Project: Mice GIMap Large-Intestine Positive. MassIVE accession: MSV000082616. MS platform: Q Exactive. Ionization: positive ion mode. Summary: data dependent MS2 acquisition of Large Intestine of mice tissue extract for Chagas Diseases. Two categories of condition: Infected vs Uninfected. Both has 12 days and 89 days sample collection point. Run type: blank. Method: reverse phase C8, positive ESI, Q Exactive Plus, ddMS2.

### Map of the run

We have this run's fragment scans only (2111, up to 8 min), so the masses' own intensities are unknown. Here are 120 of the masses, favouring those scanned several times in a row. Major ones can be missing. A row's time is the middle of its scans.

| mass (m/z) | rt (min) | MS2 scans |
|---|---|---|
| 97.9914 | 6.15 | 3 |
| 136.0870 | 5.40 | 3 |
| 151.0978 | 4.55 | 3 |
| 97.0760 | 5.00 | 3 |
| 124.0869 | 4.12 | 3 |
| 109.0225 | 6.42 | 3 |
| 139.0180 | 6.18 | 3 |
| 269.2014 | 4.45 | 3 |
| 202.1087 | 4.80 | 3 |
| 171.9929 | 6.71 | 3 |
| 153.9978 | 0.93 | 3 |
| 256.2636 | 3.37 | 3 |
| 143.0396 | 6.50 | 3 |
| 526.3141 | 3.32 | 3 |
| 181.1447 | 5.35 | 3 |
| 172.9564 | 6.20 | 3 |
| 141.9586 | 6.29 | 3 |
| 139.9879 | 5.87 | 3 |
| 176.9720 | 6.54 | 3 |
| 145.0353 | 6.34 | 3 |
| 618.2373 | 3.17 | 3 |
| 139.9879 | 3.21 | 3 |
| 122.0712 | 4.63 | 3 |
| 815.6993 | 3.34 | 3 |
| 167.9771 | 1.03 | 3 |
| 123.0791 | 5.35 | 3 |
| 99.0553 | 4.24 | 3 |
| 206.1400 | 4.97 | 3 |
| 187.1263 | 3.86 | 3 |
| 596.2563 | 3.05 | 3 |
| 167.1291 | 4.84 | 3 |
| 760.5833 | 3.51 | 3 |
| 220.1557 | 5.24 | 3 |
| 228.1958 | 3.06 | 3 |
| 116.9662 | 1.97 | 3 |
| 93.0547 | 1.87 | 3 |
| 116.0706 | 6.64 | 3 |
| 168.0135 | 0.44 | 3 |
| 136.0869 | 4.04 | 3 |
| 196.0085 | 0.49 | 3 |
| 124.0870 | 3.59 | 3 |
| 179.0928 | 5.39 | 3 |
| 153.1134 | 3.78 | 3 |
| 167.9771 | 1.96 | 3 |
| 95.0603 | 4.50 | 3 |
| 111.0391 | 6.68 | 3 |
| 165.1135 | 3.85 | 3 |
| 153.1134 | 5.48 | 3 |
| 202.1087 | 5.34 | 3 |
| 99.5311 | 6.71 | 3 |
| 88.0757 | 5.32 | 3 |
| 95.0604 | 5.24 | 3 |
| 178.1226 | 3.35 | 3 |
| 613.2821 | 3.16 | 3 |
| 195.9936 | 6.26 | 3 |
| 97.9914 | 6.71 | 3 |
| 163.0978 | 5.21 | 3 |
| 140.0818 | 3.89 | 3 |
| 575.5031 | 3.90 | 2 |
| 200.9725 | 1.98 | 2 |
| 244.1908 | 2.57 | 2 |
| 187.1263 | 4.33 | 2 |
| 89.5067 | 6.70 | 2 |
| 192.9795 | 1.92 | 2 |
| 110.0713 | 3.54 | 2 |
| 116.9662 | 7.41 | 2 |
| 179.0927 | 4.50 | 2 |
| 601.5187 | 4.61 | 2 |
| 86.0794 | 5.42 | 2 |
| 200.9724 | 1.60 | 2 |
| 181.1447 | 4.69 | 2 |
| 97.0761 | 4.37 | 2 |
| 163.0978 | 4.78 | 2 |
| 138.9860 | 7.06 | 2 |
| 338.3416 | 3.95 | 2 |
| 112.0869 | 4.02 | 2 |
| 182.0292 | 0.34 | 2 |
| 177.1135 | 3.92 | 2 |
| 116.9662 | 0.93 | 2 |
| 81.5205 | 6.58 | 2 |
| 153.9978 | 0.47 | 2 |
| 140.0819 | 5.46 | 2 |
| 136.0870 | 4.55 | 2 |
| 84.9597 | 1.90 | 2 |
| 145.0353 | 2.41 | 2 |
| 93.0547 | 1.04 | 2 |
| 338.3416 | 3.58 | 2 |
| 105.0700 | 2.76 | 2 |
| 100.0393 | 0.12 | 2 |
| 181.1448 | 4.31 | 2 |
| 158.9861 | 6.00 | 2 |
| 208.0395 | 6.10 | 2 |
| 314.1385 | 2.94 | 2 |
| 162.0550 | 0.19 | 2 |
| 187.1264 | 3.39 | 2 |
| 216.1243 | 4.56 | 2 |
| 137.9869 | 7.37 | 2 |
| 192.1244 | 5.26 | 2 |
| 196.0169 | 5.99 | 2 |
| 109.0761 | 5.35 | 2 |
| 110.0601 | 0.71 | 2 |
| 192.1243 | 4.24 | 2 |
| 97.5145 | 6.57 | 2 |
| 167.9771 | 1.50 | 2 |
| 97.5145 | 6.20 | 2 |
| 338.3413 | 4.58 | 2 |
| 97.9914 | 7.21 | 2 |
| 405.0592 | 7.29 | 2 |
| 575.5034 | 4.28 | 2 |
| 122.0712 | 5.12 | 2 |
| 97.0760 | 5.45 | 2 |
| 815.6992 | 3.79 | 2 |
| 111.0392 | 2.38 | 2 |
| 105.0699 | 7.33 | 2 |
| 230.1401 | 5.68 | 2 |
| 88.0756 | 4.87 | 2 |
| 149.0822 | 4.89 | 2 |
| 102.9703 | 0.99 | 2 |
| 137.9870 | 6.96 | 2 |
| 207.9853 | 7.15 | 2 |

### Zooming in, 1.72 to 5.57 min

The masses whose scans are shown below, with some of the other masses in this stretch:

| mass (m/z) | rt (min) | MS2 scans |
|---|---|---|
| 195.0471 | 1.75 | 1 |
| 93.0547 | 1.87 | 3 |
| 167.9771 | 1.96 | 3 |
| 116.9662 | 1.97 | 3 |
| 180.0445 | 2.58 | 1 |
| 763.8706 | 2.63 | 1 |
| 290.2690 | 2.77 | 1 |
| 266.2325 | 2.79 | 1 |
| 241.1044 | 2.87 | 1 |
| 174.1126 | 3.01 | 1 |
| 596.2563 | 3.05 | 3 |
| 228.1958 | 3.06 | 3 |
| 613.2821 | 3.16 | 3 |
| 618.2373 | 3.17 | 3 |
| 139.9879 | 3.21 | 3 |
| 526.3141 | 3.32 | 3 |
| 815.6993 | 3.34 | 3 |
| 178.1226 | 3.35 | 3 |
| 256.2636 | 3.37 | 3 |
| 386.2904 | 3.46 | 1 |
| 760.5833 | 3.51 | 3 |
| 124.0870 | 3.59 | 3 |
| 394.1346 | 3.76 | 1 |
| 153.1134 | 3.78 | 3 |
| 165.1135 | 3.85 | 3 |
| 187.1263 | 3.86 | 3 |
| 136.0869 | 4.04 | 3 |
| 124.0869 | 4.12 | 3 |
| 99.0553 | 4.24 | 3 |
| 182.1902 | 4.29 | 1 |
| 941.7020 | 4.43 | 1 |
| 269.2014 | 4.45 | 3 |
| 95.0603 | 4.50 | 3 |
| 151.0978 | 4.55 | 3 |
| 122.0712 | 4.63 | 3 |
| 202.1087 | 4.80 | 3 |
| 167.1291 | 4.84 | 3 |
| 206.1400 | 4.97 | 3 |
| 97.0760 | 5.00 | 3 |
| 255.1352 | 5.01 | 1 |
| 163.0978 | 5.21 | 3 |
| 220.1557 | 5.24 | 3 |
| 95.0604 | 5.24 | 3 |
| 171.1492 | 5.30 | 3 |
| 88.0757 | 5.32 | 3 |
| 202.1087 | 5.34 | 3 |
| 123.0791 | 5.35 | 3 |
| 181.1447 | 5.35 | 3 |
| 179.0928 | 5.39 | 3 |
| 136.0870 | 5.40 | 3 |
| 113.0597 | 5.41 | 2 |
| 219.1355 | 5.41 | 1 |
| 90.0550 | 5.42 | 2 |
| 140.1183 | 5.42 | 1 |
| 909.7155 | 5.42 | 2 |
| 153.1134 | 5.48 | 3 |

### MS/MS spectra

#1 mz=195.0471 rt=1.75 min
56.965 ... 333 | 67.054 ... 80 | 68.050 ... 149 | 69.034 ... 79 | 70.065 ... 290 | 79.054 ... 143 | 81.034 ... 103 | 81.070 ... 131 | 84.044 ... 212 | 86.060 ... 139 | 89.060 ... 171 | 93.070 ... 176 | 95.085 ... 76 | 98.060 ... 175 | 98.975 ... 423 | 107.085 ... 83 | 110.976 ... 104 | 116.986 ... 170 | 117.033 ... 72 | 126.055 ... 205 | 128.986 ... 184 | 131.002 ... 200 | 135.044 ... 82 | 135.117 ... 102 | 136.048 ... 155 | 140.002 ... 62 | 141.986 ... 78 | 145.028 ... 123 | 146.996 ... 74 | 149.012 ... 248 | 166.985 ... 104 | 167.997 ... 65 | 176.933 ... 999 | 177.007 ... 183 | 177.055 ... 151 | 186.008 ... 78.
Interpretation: Low-mass fragments fit 117.033 C8H5O+, 107.085 C8H11+, 93.070 C7H9+, 81.070 C6H9+, 81.034 C5H5O+, 79.054 C6H7+, 69.034 C4H5O+, 67.054 C5H7+.

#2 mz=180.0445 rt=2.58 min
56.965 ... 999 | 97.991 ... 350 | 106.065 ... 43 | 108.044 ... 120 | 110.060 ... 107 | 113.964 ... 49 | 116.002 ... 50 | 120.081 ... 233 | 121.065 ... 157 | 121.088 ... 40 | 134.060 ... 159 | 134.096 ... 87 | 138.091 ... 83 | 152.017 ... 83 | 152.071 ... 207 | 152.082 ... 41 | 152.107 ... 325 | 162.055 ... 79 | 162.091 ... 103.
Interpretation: Reads as calcium adduct ion (CaC6H10N3O+).

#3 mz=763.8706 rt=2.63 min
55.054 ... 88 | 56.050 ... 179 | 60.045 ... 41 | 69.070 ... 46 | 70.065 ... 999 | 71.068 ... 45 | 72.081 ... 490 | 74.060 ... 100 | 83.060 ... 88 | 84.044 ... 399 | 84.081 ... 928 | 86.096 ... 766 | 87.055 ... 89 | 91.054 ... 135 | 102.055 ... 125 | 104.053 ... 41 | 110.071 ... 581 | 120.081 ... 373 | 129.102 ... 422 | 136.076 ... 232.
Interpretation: Low-mass fragments fit 136.076 C8H10NO+, 129.102 C6H13N2O+, 120.081 C8H10N+, 110.071 C5H8N3+, 102.055 C4H8NO2+, 91.054 C7H7+, 87.055 C3H7N2O+, 86.096 C5H12N+, 84.081 C5H10N+, 84.044 C4H6NO+, 83.060 C4H7N2+, 74.060 C3H8NO+, 72.081 C4H10N+, 70.065 C4H8N+, 56.050 C3H6N+, 55.054 C4H7+. Commonly read as 136.076 (tyrosine immonium), 120.081 (phenylalanine immonium), 110.071 (histidine immonium), though other structures fit.

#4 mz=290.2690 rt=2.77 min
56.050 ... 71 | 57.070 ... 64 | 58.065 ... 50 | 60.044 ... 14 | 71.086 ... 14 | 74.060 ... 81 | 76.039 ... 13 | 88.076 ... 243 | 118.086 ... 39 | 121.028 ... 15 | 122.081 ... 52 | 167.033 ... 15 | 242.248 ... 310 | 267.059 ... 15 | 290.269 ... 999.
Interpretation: Ion C16H36NO3+, likely [M+H]+ of C16H35NO3; structure open.
Chance of each structure for C16H35NO3 [M+H]+: N,N-bis(2-hydroxyethyl)dodecan-1-amine oxide, CCCCCCCCCCCC[N+]([O-])(CCO)CCO: 0.49 | something else: 0.51
Assigned peaks: m/z 56.050 C3H6N+ | m/z 57.070 C4H9+ | m/z 58.065 C3H8N+ | m/z 60.044 C2H6NO+ | m/z 71.086 C5H11+ | m/z 74.060 C3H8NO+ | m/z 76.039 C2H6NO2+ | m/z 88.076 C4H10NO+ | m/z 118.086 C5H12NO2+ | m/z 122.081 C4H12NO3+ | m/z 242.248 C15H32NO+ loss of CH4O2 | m/z 290.269 C16H36NO3+ precursor

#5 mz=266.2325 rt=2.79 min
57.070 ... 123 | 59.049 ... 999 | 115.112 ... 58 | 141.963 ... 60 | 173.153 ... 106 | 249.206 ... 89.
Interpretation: Tentatively Tri(propylene glycol) butyl ether, CCCCOCC(C)OCC(C)OCC(C)O or a related isomer (C13H28O4, [M+NH4]+).
Chance of each structure for C13H28O4 [M+NH4]+: Tri(propylene glycol) butyl ether, CCCCOCC(C)OCC(C)OCC(C)O: 0.37 | 3-[3-(3-butoxypropoxy)propoxy]propan-1-ol, CCCCOCCCOCCCOCCCO: 0.14 | something else: 0.49
Assigned peaks: m/z 57.070 C4H9+ | m/z 59.049 C3H7O+ | m/z 115.112 C7H15O+ | m/z 173.153 C10H21O2+ | m/z 249.206 C13H29O4+ loss of NH3

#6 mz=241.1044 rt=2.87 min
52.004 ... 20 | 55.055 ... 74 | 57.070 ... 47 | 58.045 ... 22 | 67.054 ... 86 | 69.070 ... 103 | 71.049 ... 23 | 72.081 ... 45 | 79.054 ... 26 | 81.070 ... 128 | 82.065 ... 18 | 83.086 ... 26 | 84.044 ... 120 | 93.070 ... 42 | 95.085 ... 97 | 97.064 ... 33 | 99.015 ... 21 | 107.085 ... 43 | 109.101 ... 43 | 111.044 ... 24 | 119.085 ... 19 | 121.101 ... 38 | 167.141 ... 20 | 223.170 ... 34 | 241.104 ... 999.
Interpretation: Ion formula probably C10H18NaO5+.
Assigned peaks: m/z 55.055 C4H7+ | m/z 57.070 C4H9+ | m/z 67.054 C5H7+ | m/z 69.070 C5H9+ | m/z 71.049 C4H7O+ | m/z 79.054 C6H7+ | m/z 81.070 C6H9+ | m/z 83.086 C6H11+ | m/z 93.070 C7H9+ | m/z 95.085 C7H11+ | m/z 97.064 C6H9O+ | m/z 107.085 C8H11+ | m/z 109.101 C8H13+ | m/z 111.044 C6H7O2+ | m/z 119.085 C9H11+ | m/z 121.101 C9H13+ | m/z 241.104 C10H18NaO5+ precursor

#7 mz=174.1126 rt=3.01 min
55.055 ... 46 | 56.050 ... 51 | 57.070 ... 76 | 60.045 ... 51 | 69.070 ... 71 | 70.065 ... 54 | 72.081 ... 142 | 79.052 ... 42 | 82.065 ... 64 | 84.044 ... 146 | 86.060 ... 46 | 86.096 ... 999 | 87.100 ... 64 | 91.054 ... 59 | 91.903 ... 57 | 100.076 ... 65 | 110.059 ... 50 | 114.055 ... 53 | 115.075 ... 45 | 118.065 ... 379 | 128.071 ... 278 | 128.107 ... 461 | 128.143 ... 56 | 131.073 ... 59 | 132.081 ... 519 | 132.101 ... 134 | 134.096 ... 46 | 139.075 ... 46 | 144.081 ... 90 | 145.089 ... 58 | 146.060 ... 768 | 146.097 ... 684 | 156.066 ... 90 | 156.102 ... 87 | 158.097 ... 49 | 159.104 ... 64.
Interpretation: Ion C8H16NO3+, likely [M+H]+ of C8H15NO3; structure open.

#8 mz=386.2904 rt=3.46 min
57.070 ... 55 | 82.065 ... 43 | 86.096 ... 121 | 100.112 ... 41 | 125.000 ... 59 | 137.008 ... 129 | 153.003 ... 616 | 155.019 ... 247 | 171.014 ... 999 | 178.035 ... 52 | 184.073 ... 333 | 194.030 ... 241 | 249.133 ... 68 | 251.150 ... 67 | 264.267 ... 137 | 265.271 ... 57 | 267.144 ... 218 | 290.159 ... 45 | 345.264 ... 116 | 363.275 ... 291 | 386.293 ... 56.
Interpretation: Low-mass fragments fit 86.096 C5H12N+, 57.070 C4H9+.

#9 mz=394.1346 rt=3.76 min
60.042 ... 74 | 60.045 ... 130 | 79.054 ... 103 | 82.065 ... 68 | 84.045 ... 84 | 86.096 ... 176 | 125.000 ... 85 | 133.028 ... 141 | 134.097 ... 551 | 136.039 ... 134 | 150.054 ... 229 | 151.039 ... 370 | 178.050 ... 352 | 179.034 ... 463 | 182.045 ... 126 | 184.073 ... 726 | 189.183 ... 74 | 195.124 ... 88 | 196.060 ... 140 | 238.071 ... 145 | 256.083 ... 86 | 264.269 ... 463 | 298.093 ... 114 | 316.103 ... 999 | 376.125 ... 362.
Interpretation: Losses from the precursor: H2O to 376.125. Low-mass fragments fit 134.097 C9H12N+, 86.096 C5H12N+, 84.045 C4H6NO+, 82.065 C5H8N+, 79.054 C6H7+, 60.045 C2H6NO+.

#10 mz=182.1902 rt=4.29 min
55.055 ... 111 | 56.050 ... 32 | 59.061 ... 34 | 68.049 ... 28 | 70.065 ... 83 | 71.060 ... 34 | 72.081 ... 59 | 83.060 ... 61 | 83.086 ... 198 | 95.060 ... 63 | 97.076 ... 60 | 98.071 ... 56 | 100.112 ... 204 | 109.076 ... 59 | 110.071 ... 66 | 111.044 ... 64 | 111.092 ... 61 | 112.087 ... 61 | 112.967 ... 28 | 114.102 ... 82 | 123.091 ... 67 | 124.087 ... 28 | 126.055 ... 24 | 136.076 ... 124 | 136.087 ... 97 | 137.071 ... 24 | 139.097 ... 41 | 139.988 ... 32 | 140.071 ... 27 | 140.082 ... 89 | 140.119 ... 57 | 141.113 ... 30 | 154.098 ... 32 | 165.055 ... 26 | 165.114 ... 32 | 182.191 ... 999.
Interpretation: Composition C12H24N+; not identified further.

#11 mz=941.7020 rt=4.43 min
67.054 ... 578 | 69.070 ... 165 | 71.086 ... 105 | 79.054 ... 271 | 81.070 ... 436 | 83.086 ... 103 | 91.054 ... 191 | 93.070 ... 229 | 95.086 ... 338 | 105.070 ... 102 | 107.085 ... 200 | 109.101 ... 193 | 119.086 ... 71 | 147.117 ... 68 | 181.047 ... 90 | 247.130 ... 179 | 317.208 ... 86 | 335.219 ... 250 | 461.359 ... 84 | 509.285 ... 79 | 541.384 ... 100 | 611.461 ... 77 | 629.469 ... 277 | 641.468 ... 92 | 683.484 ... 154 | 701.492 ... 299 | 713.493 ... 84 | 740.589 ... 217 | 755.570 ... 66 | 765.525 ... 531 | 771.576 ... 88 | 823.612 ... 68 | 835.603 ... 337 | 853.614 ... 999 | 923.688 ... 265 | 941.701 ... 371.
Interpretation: Low-mass fragments fit 147.117 C11H15+, 119.086 C9H11+, 109.101 C8H13+, 107.085 C8H11+, 105.070 C8H9+, 95.086 C7H11+, 93.070 C7H9+, 91.054 C7H7+, 83.086 C6H11+, 81.070 C6H9+, 79.054 C6H7+, 71.086 C5H11+, 69.070 C5H9+, 67.054 C5H7+. Commonly read as 91.054 (benzyl or tropylium), though other structures fit.

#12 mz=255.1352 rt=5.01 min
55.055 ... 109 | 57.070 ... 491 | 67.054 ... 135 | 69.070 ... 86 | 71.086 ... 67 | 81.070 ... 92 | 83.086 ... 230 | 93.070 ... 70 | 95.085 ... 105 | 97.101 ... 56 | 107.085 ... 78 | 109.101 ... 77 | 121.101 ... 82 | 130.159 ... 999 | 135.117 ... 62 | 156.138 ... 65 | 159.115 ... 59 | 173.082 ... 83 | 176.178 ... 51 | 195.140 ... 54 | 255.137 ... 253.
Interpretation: Ion formula probably C13H15N6+. Another ion of the same compound would help confirm this.
Assigned peaks: m/z 55.055 C4H7+ | m/z 57.070 C4H9+ | m/z 67.054 C5H7+ | m/z 69.070 C5H9+ | m/z 71.086 C5H11+ | m/z 81.070 C6H9+ | m/z 83.086 C6H11+ | m/z 93.070 C7H9+ | m/z 95.085 C7H11+ | m/z 107.085 C8H11+ | m/z 121.101 C9H13+ | m/z 173.082 C9H9N4+ loss of C4H6N2 | m/z 255.137 C13H15N6+ precursor

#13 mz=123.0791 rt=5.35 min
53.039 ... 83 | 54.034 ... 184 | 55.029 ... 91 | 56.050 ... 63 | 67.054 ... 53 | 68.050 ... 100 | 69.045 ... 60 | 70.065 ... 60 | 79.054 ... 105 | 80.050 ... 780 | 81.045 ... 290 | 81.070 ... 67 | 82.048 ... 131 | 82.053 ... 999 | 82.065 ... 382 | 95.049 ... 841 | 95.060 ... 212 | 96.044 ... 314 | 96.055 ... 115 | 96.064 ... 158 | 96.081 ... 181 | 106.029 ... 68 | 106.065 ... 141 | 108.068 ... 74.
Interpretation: Low-mass fragments fit 95.060 C5H7N2+, 95.049 C6H7O+, 82.065 C5H8N+, 81.070 C6H9+, 81.045 C4H5N2+, 80.050 C5H6N+, 79.054 C6H7+, 69.045 C3H5N2+, 68.050 C4H6N+, 67.054 C5H7+, 56.050 C3H6N+, 55.029 C2H3N2+, 54.034 C3H4N+, 53.039 C4H5+.

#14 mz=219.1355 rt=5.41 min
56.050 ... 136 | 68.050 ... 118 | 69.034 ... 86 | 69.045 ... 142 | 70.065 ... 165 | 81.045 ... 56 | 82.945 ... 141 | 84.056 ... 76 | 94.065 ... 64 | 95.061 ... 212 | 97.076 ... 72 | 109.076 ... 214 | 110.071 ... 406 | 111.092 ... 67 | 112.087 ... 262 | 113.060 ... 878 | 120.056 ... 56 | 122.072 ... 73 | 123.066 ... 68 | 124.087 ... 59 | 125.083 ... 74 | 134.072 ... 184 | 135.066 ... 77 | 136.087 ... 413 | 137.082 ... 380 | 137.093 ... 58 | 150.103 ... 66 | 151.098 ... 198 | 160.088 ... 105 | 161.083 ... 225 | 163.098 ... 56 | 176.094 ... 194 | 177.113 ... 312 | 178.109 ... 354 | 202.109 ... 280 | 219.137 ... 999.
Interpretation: Ion formula probably C10H15N6+.
Assigned peaks: m/z 56.050 C3H6N+ | m/z 68.050 C4H6N+ | m/z 69.045 C3H5N2+ | m/z 70.065 C4H8N+ | m/z 81.045 C4H5N2+ | m/z 84.056 C3H6N3+ | m/z 94.065 C6H8N+ | m/z 95.061 C5H7N2+ | m/z 97.076 C5H9N2+ | m/z 109.076 C6H9N2+ | m/z 110.071 C5H8N3+ | m/z 111.092 C6H11N2+ | m/z 112.087 C5H10N3+ | m/z 120.056 C6H6N3+ loss of C4H9N3 | m/z 122.072 C6H8N3+ loss of C4H7N3 | m/z 123.066 C5H7N4+ loss of C5H8N2 | m/z 124.087 C6H10N3+ loss of C4H5N3 | m/z 125.083 C5H9N4+ loss of C5H6N2 | m/z 134.072 C7H8N3+ loss of C3H7N3 | m/z 135.066 C6H7N4+ loss of C4H8N2 | m/z 136.087 C7H10N3+ loss of C3H5N3 | m/z 137.082 C6H9N4+ loss of C4H6N2 | m/z 150.103 C8H12N3+ loss of C2H3N3 | m/z 151.098 C7H11N4+ loss of C3H4N2 | m/z 161.083 C8H9N4+ loss of C2H6N2 | m/z 163.098 C8H11N4+ loss of C2H4N2 | m/z 176.094 C8H10N5+ loss of C2H5N | m/z 178.109 C8H12N5+ loss of C2H3N | m/z 202.109 C10H12N5+ loss of NH3 | m/z 219.137 C10H15N6+ precursor

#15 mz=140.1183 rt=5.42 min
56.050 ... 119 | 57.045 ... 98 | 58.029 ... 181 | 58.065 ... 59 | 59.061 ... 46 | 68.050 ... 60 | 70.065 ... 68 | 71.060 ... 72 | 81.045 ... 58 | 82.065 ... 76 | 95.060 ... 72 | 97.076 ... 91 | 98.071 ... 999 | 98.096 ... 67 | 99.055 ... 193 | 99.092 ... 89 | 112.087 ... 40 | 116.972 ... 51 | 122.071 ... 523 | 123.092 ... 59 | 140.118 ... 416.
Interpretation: Ion C7H14N3+, likely [M+H]+ of C7H13N3; structure open.
Assigned peaks: m/z 56.050 C3H6N+ loss of C4H8N2 | m/z 57.045 C2H5N2+ loss of C5H9N | m/z 58.065 C3H8N+ loss of C4H6N2 | m/z 59.061 C2H7N2+ loss of C5H7N | m/z 68.050 C4H6N+ loss of C3H8N2 | m/z 70.065 C4H8N+ loss of C3H6N2 | m/z 71.060 C3H7N2+ loss of C4H7N | m/z 81.045 C4H5N2+ loss of C3H9N | m/z 82.065 C5H8N+ loss of C2H6N2 | m/z 95.060 C5H7N2+ loss of C2H7N | m/z 97.076 C5H9N2+ loss of C2H5N | m/z 98.071 C4H8N3+ loss of C3H6 | m/z 98.096 C6H12N+ loss of CH2N2 | m/z 99.092 C5H11N2+ loss of C2H3N | m/z 112.087 C5H10N3+ loss of C2H4 | m/z 123.092 C7H11N2+ loss of NH3 | m/z 140.118 C7H14N3+ precursor

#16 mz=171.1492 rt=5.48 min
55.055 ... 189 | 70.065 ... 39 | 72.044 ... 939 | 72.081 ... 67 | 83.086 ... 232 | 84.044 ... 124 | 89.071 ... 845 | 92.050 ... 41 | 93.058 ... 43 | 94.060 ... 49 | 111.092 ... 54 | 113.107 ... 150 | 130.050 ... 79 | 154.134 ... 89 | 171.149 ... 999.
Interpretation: Ion C9H19N2O+, likely [M+H]+ of C9H18N2O; structure open.
Chance of each structure for C9H18N2O [M+H]+: 3-Cyclohexyl-1,1-dimethylurea, CN(C)C(=O)NC1CCCCC1: 0.27 | something else: 0.73
Assigned peaks: m/z 55.055 C4H7+ | m/z 70.065 C4H8N+ | m/z 72.044 C3H6NO+ loss of C6H13N | m/z 72.081 C4H10N+ loss of C5H9NO | m/z 83.086 C6H11+ loss of C3H8N2O | m/z 84.044 C4H6NO+ loss of C5H13N | m/z 89.071 C3H9N2O+ loss of C6H10 | m/z 92.050 C6H6N+ | m/z 111.092 C6H11N2+ loss of C3H8O | m/z 113.107 C6H13N2+ loss of C3H6O | m/z 171.149 C9H19N2O+ precursor

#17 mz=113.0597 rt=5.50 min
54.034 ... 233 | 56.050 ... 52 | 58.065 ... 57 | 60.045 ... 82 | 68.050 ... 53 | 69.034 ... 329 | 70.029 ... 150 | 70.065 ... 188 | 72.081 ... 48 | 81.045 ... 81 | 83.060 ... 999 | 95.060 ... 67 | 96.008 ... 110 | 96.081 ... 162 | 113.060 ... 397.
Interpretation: Low-mass fragments fit 83.060 C4H7N2+, 81.045 C4H5N2+, 70.029 C3H4NO+, 69.034 C4H5O+, 68.050 C4H6N+, 56.050 C3H6N+, 54.034 C3H4N+.

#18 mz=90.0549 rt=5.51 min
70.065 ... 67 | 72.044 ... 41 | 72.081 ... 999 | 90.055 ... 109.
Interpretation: Composition C3H8NO2+; not identified further. Some main peaks are unassigned, so the spectrum may be mixed.

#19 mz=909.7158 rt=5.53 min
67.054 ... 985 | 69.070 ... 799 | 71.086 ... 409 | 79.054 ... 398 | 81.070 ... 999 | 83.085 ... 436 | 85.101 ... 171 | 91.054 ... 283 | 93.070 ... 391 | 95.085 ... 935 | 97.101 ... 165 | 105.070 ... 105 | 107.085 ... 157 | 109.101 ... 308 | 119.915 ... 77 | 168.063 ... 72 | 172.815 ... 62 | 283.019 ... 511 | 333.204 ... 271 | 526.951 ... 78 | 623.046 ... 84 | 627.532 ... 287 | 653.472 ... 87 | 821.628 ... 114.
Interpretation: Ion formula probably C55H98NaO8+.
Assigned peaks: m/z 67.054 C5H7+ | m/z 69.070 C5H9+ | m/z 71.086 C5H11+ | m/z 79.054 C6H7+ | m/z 81.070 C6H9+ | m/z 83.085 C6H11+ | m/z 85.101 C6H13+ | m/z 91.054 C7H7+ | m/z 93.070 C7H9+ | m/z 95.085 C7H11+ | m/z 97.101 C7H13+ | m/z 105.070 C8H9+ | m/z 107.085 C8H11+ | m/z 109.101 C8H13+ | m/z 333.204 C18H30NaO4+ | m/z 627.532 C39H72NaO4+ | m/z 821.628 C50H86NaO7+ loss of C5H12O

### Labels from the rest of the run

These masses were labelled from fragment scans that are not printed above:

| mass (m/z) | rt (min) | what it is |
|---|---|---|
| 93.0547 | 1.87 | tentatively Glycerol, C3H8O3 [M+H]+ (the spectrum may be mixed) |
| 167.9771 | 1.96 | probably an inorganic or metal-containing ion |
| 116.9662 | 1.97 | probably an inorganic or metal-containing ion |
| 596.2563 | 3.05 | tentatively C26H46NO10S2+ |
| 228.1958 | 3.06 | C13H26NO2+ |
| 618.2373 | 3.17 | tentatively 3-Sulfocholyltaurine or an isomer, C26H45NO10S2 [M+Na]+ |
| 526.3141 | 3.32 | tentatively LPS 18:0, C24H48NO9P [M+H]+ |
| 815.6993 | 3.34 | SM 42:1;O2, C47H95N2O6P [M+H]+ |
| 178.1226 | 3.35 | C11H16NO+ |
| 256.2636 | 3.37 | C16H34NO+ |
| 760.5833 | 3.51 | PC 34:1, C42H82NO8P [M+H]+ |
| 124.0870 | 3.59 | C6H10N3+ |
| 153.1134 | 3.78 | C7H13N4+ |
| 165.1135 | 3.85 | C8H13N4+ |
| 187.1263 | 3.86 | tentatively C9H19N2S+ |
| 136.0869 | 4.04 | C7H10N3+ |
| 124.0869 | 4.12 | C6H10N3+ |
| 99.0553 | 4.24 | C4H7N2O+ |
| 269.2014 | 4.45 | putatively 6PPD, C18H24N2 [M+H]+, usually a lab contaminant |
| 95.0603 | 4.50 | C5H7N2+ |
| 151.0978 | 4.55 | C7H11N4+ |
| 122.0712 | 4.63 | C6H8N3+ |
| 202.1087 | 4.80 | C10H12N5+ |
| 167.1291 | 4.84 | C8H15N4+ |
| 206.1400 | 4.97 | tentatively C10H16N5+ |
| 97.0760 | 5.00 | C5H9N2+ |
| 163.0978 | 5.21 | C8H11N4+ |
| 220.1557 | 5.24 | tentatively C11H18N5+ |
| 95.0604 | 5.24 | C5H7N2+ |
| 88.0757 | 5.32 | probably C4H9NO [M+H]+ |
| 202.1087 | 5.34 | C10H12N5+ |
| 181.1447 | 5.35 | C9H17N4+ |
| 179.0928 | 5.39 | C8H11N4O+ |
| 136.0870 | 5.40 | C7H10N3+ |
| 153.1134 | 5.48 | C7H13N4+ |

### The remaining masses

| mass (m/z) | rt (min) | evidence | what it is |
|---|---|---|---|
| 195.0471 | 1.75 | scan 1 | no label |
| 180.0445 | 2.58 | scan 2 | probably a calcium adduct ion |
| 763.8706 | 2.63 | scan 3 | no label |
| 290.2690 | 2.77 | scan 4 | probably C16H35NO3 [M+H]+ |
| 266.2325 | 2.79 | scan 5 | tentatively Tri(propylene glycol) butyl ether or an isomer, C13H28O4 [M+NH4]+, usually a lab contaminant |
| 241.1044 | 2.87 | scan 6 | tentatively C10H18NaO5+ |
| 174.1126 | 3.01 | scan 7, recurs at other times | probably C8H15NO3 [M+H]+ (perhaps background, or a peak's tail) |
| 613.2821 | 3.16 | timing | probably [M+NH4]+ of the molecule that gives 618.2373 (tentatively 3-Sulfocholyltaurine or an isomer) |
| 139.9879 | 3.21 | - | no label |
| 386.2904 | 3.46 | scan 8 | no label |
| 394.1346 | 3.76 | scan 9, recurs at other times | no label (perhaps background, or a peak's tail) |
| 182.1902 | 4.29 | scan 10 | probably C12H24N+ |
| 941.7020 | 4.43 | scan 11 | no label |
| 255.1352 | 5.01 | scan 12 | tentatively C13H15N6+ |
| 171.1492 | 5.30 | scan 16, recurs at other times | probably C9H18N2O [M+H]+ (perhaps background, or a peak's tail) |
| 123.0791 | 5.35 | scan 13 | no label |
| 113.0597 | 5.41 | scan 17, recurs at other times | no label (perhaps background, or a peak's tail) |
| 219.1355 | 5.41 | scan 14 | tentatively C10H15N6+ |
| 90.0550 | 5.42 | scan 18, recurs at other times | probably C3H8NO2+ (the spectrum may be mixed) (perhaps background, or a peak's tail) |
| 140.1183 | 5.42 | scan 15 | probably C7H13N3 [M+H]+ |
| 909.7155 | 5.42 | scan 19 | tentatively C55H98NaO8+ |

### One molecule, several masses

- At 3.17 min, 2 masses probably come from one molecule, tentatively 3-Sulfocholyltaurine or an isomer (C26H45NO10S2): 618.2373 [M+Na]+ and 613.2821 [M+NH4]+.